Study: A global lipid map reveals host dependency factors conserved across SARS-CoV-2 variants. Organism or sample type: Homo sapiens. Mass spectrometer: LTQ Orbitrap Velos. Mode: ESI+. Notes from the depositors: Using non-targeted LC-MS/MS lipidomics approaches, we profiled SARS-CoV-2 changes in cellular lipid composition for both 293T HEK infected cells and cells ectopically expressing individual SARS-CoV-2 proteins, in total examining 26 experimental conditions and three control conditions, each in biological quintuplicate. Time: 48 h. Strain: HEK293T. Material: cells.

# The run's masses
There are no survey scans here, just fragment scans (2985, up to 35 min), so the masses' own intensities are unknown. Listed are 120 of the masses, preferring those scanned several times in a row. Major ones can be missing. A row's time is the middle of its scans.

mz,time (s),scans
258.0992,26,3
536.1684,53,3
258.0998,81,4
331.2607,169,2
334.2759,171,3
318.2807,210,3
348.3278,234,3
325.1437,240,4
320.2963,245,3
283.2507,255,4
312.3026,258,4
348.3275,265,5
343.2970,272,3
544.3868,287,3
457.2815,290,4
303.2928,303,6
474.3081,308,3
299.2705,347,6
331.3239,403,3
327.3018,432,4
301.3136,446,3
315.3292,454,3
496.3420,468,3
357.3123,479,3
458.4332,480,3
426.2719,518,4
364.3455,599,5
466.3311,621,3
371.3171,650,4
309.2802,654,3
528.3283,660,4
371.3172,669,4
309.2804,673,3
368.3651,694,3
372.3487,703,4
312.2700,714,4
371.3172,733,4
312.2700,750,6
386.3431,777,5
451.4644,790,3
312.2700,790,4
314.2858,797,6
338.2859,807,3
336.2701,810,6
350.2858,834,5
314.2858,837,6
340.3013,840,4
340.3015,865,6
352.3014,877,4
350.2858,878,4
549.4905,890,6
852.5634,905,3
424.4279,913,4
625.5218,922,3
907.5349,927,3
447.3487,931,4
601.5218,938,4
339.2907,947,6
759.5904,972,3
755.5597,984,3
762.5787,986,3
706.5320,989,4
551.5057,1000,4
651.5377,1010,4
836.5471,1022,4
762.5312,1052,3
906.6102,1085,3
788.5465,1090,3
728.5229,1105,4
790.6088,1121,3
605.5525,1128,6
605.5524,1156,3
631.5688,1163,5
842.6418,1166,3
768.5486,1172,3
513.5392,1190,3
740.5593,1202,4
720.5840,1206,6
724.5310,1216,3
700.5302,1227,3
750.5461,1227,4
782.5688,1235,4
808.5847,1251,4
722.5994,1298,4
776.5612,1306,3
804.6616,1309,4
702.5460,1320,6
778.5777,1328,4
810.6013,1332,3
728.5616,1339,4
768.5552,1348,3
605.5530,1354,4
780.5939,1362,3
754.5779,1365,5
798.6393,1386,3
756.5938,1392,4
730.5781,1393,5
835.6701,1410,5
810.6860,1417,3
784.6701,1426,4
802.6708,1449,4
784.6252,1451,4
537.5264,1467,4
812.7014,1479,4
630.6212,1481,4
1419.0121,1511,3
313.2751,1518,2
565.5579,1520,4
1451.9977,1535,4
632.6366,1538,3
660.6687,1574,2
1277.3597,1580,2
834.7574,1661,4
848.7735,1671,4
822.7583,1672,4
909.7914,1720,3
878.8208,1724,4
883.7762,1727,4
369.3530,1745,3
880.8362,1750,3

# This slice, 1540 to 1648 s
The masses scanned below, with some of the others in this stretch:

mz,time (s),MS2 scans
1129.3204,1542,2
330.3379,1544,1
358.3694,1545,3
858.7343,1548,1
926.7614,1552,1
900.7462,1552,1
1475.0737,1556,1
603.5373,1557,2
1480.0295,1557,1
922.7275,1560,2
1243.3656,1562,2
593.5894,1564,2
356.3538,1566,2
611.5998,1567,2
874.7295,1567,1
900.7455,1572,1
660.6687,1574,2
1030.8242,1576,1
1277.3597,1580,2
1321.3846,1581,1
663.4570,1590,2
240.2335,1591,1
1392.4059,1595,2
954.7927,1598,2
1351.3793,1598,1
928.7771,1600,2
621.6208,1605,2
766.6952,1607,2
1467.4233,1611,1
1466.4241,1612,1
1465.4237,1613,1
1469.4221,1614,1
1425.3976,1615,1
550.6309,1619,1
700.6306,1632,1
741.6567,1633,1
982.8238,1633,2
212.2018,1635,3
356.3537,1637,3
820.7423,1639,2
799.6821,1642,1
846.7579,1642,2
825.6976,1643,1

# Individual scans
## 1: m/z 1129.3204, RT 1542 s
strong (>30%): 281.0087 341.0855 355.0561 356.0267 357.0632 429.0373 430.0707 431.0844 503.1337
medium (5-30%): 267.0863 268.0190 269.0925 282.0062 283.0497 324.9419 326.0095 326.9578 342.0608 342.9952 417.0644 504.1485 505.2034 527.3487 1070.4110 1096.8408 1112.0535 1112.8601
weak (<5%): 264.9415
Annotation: Likely siloxane background ion. This scan alone may not settle the call. Estimated probability 0.93.

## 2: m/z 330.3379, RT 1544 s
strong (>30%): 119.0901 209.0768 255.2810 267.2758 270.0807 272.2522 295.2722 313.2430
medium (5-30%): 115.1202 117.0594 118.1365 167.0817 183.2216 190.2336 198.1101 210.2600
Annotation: Ion formula probably C20H44NO2+. Much of the strong signal is not assigned to this ion.

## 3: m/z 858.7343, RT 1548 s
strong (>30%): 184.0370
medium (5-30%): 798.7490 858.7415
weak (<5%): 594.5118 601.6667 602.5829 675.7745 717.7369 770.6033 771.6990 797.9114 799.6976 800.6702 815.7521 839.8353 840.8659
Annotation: Probably PC O-42:1, C50H100NO7P, as [M+H]+. This scan alone may not settle the call. Estimated probability 0.78.
Assigned peaks: m/z 184.0370 C4H11NO5P+; m/z 858.7415 C50H101NO7P+ precursor

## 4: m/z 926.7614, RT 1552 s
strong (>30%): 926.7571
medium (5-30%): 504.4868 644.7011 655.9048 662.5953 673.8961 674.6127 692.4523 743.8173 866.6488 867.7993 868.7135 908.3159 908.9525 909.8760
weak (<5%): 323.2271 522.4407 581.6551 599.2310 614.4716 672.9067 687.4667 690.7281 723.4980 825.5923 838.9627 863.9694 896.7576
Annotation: Ion formula probably C54H105NO8P+. This ion alone may not settle the call.

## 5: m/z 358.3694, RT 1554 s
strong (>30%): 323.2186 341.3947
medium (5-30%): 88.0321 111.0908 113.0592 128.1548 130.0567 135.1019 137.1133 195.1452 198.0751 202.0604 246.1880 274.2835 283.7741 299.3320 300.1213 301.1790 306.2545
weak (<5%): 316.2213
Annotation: Ion formula probably C22H48NO2+.

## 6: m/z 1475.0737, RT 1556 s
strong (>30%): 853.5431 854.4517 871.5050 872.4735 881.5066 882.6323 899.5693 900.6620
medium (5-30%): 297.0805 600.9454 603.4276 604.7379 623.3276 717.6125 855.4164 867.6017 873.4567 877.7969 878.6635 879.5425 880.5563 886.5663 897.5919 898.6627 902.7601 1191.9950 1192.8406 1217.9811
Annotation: Ion formula probably C81H154NO17P2+. This scan alone may not settle the call. Much of the strong signal is not assigned to this ion.

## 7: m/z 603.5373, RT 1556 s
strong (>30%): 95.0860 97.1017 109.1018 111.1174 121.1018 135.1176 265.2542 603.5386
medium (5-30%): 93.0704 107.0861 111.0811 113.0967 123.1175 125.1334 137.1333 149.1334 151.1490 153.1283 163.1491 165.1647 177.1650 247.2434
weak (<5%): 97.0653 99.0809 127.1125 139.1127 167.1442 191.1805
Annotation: Composition C39H71O4+; not identified further. Estimated probability 1.00. Class: Glycerolipids.
Assigned peaks: m/z 93.0704 C7H9+; m/z 95.0860 C7H11+; m/z 97.0653 C6H9O+; m/z 97.1017 C7H13+; m/z 99.0809 C6H11O+; m/z 107.0861 C8H11+; m/z 109.1018 C8H13+; m/z 111.0811 C7H11O+; m/z 111.1174 C8H15+; m/z 113.0967 C7H13O+; m/z 121.1018 C9H13+; m/z 123.1175 C9H15+; m/z 125.1334 C9H17+; m/z 135.1176 C10H15+; m/z 137.1333 C10H17+; m/z 139.1127 C9H15O+; m/z 149.1334 C11H17+; m/z 151.1490 C11H19+; m/z 153.1283 C10H17O+; m/z 163.1491 C12H19+; m/z 165.1647 C12H21+; m/z 177.1650 C13H21+; m/z 247.2434 C18H31+; m/z 265.2542 C18H33O+; m/z 603.5386 C39H71O4+ precursor

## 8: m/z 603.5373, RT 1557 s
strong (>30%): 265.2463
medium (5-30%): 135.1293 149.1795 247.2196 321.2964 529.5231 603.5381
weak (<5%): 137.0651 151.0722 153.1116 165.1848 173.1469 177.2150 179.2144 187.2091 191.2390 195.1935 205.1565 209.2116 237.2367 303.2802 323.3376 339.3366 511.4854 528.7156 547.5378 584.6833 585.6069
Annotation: Ion formula probably C39H71O4+. This scan alone may not settle the call. Much of the strong signal is not assigned to this ion.

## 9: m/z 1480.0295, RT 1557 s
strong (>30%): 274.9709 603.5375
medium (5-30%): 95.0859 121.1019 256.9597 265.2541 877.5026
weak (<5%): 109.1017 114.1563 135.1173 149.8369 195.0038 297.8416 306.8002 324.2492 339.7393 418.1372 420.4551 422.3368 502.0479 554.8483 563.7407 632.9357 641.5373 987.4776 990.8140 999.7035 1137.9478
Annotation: Ion formula probably C81H150NaO17P2+. Estimated probability 0.82. Class: Glycerophospholipids.
Assigned peaks: m/z 95.0859 C7H11+; m/z 109.1017 C8H13+; m/z 121.1019 C9H13+; m/z 135.1173 C10H15+; m/z 256.9597 C3H8NaO8P2+; m/z 265.2541 C18H33O+; m/z 274.9709 C3H10NaO9P2+

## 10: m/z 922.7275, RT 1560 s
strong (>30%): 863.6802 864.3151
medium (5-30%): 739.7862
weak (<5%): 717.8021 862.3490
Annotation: Ion formula probably C52H102NNaO8P+. This ion alone may not settle the call.

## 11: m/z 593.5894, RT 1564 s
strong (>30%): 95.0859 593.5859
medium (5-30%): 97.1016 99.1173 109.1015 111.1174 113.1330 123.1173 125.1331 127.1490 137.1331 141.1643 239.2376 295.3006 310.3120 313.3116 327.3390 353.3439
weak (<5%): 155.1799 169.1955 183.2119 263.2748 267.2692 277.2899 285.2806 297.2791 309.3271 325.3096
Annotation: Candidate ion formulas, none certain: C39H77O3+ 0.77. If right, neutral C39H76O3, [M+H]+. If C39H77O3+: assigned product ions: 353.3439 C23H45O2+, 313.3116 C20H41O2+, 295.3006 C20H39O+, 285.2806 C18H37O2+, 277.2899 C20H37+, 267.2692 C18H35O+, 263.2748 C19H35+, 239.2376 C16H31O+, 183.2119 C13H27+, 169.1955 C12H25+, 155.1799 C11H23+, 141.1643 C10H21+, 137.1331 C10H17+, 127.1490 C9H19+, 125.1331 C9H17+, 123.1173 C9H15+, 113.1330 C8H17+, 111.1174 C8H15+, 109.1015 C8H13+, 99.1173 C7H15+, 97.1016 C7H13+, 95.0859 C7H11+. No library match.

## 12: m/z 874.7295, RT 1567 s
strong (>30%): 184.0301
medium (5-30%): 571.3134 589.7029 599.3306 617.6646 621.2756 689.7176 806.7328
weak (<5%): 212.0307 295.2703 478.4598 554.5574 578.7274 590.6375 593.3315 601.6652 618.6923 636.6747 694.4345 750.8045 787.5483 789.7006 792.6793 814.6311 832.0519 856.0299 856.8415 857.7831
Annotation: Ion formula probably C50H101NO8P+. Estimated probability 0.57.
Assigned peaks: m/z 184.0301 C8H9O3P+•

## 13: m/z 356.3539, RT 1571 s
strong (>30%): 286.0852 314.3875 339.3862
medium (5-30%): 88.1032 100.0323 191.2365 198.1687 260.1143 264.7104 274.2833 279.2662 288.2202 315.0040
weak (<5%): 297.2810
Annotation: Composition C22H46NO2+; not identified further. Much of the strong signal is not assigned to this ion.

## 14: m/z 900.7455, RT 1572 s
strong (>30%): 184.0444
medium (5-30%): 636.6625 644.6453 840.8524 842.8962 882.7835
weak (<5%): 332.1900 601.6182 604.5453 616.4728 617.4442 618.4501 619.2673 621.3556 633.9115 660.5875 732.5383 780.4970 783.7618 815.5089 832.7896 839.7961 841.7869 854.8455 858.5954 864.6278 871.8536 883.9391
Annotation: Composition C52H103NO8P+; not identified further. Estimated probability 0.96. Class: Glycerophospholipids. This scan alone may not settle the call.
Assigned peaks: m/z 604.5453 C35H75NO4P+; m/z 616.4728 C34H67NO6P+

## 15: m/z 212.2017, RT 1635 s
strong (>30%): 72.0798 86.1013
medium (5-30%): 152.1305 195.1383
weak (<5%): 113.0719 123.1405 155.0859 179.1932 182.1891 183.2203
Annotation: Ion formula probably C13H26NO+. Much of the strong signal is not assigned to this ion.

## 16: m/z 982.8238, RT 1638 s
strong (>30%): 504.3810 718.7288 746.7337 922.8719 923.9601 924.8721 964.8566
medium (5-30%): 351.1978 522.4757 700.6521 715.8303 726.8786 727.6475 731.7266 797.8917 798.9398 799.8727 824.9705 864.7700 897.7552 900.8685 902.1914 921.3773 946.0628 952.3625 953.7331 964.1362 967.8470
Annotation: Ion formula probably C58H113NO8P+. This ion alone may not settle the call.

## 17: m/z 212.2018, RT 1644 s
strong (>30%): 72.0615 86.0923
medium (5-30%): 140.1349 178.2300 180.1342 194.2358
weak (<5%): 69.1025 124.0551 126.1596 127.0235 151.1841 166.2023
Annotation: Ion formula probably C13H26NO+. Much of the strong signal is not assigned to this ion.

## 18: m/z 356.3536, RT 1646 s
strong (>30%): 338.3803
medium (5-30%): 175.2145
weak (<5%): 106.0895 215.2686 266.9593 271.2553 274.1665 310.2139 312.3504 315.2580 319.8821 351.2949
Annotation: Composition C22H46NO2+; not identified further. This scan alone may not settle the call. Much of the strong signal is not assigned to this ion.

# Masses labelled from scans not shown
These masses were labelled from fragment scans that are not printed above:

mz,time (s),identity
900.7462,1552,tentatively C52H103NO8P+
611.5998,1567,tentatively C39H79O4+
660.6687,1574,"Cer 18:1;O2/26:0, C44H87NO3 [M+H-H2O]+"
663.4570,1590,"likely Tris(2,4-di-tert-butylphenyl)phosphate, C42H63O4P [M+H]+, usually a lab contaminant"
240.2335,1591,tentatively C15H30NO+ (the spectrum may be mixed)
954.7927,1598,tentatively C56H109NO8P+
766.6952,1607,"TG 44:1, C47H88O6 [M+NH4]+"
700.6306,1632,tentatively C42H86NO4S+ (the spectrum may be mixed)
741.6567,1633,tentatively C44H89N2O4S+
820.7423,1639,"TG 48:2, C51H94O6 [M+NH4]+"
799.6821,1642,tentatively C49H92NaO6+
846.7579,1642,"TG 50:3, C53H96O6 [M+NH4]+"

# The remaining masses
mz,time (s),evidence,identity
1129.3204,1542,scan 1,probably a siloxane background ion
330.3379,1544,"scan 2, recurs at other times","tentatively C20H44NO2+ (the spectrum may be mixed) (perhaps background, or a peak's tail)"
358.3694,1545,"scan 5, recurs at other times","tentatively C22H48NO2+ (perhaps background, or a peak's tail)"
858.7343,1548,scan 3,"likely PC O-42:1, C50H100NO7P [M+H]+"
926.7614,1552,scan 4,tentatively C54H105NO8P+
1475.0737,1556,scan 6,tentatively C81H154NO17P2+ (the spectrum may be mixed)
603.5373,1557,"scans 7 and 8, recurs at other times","C39H71O4+ (perhaps background, or a peak's tail)"
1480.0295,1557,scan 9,tentatively C81H150NaO17P2+
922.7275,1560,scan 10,tentatively C52H102NNaO8P+
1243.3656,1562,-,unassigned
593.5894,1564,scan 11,unassigned
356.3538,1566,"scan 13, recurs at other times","probably C22H46NO2+ (the spectrum may be mixed) (perhaps background, or a peak's tail)"
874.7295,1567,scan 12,tentatively C50H101NO8P+
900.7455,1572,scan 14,probably C52H103NO8P+
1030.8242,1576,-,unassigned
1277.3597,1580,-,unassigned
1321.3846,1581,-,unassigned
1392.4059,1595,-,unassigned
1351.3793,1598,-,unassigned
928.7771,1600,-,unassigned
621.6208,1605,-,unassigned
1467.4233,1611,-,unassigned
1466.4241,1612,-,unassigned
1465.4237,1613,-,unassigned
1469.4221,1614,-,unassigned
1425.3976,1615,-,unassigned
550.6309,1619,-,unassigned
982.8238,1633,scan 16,tentatively C58H113NO8P+
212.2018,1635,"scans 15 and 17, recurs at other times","tentatively C13H26NO+ (the spectrum may be mixed) (perhaps background, or a peak's tail)"
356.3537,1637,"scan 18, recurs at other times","probably C22H46NO2+ (the spectrum may be mixed) (perhaps background, or a peak's tail)"
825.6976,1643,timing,probably [M+Na]+ of the molecule that gives 820.7423 (TG 48:2)

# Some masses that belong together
- At 1639 s, 2 masses probably come from one molecule, TG 48:2 (C51H94O6): 820.7423 [M+NH4]+ and 825.6976 [M+Na]+.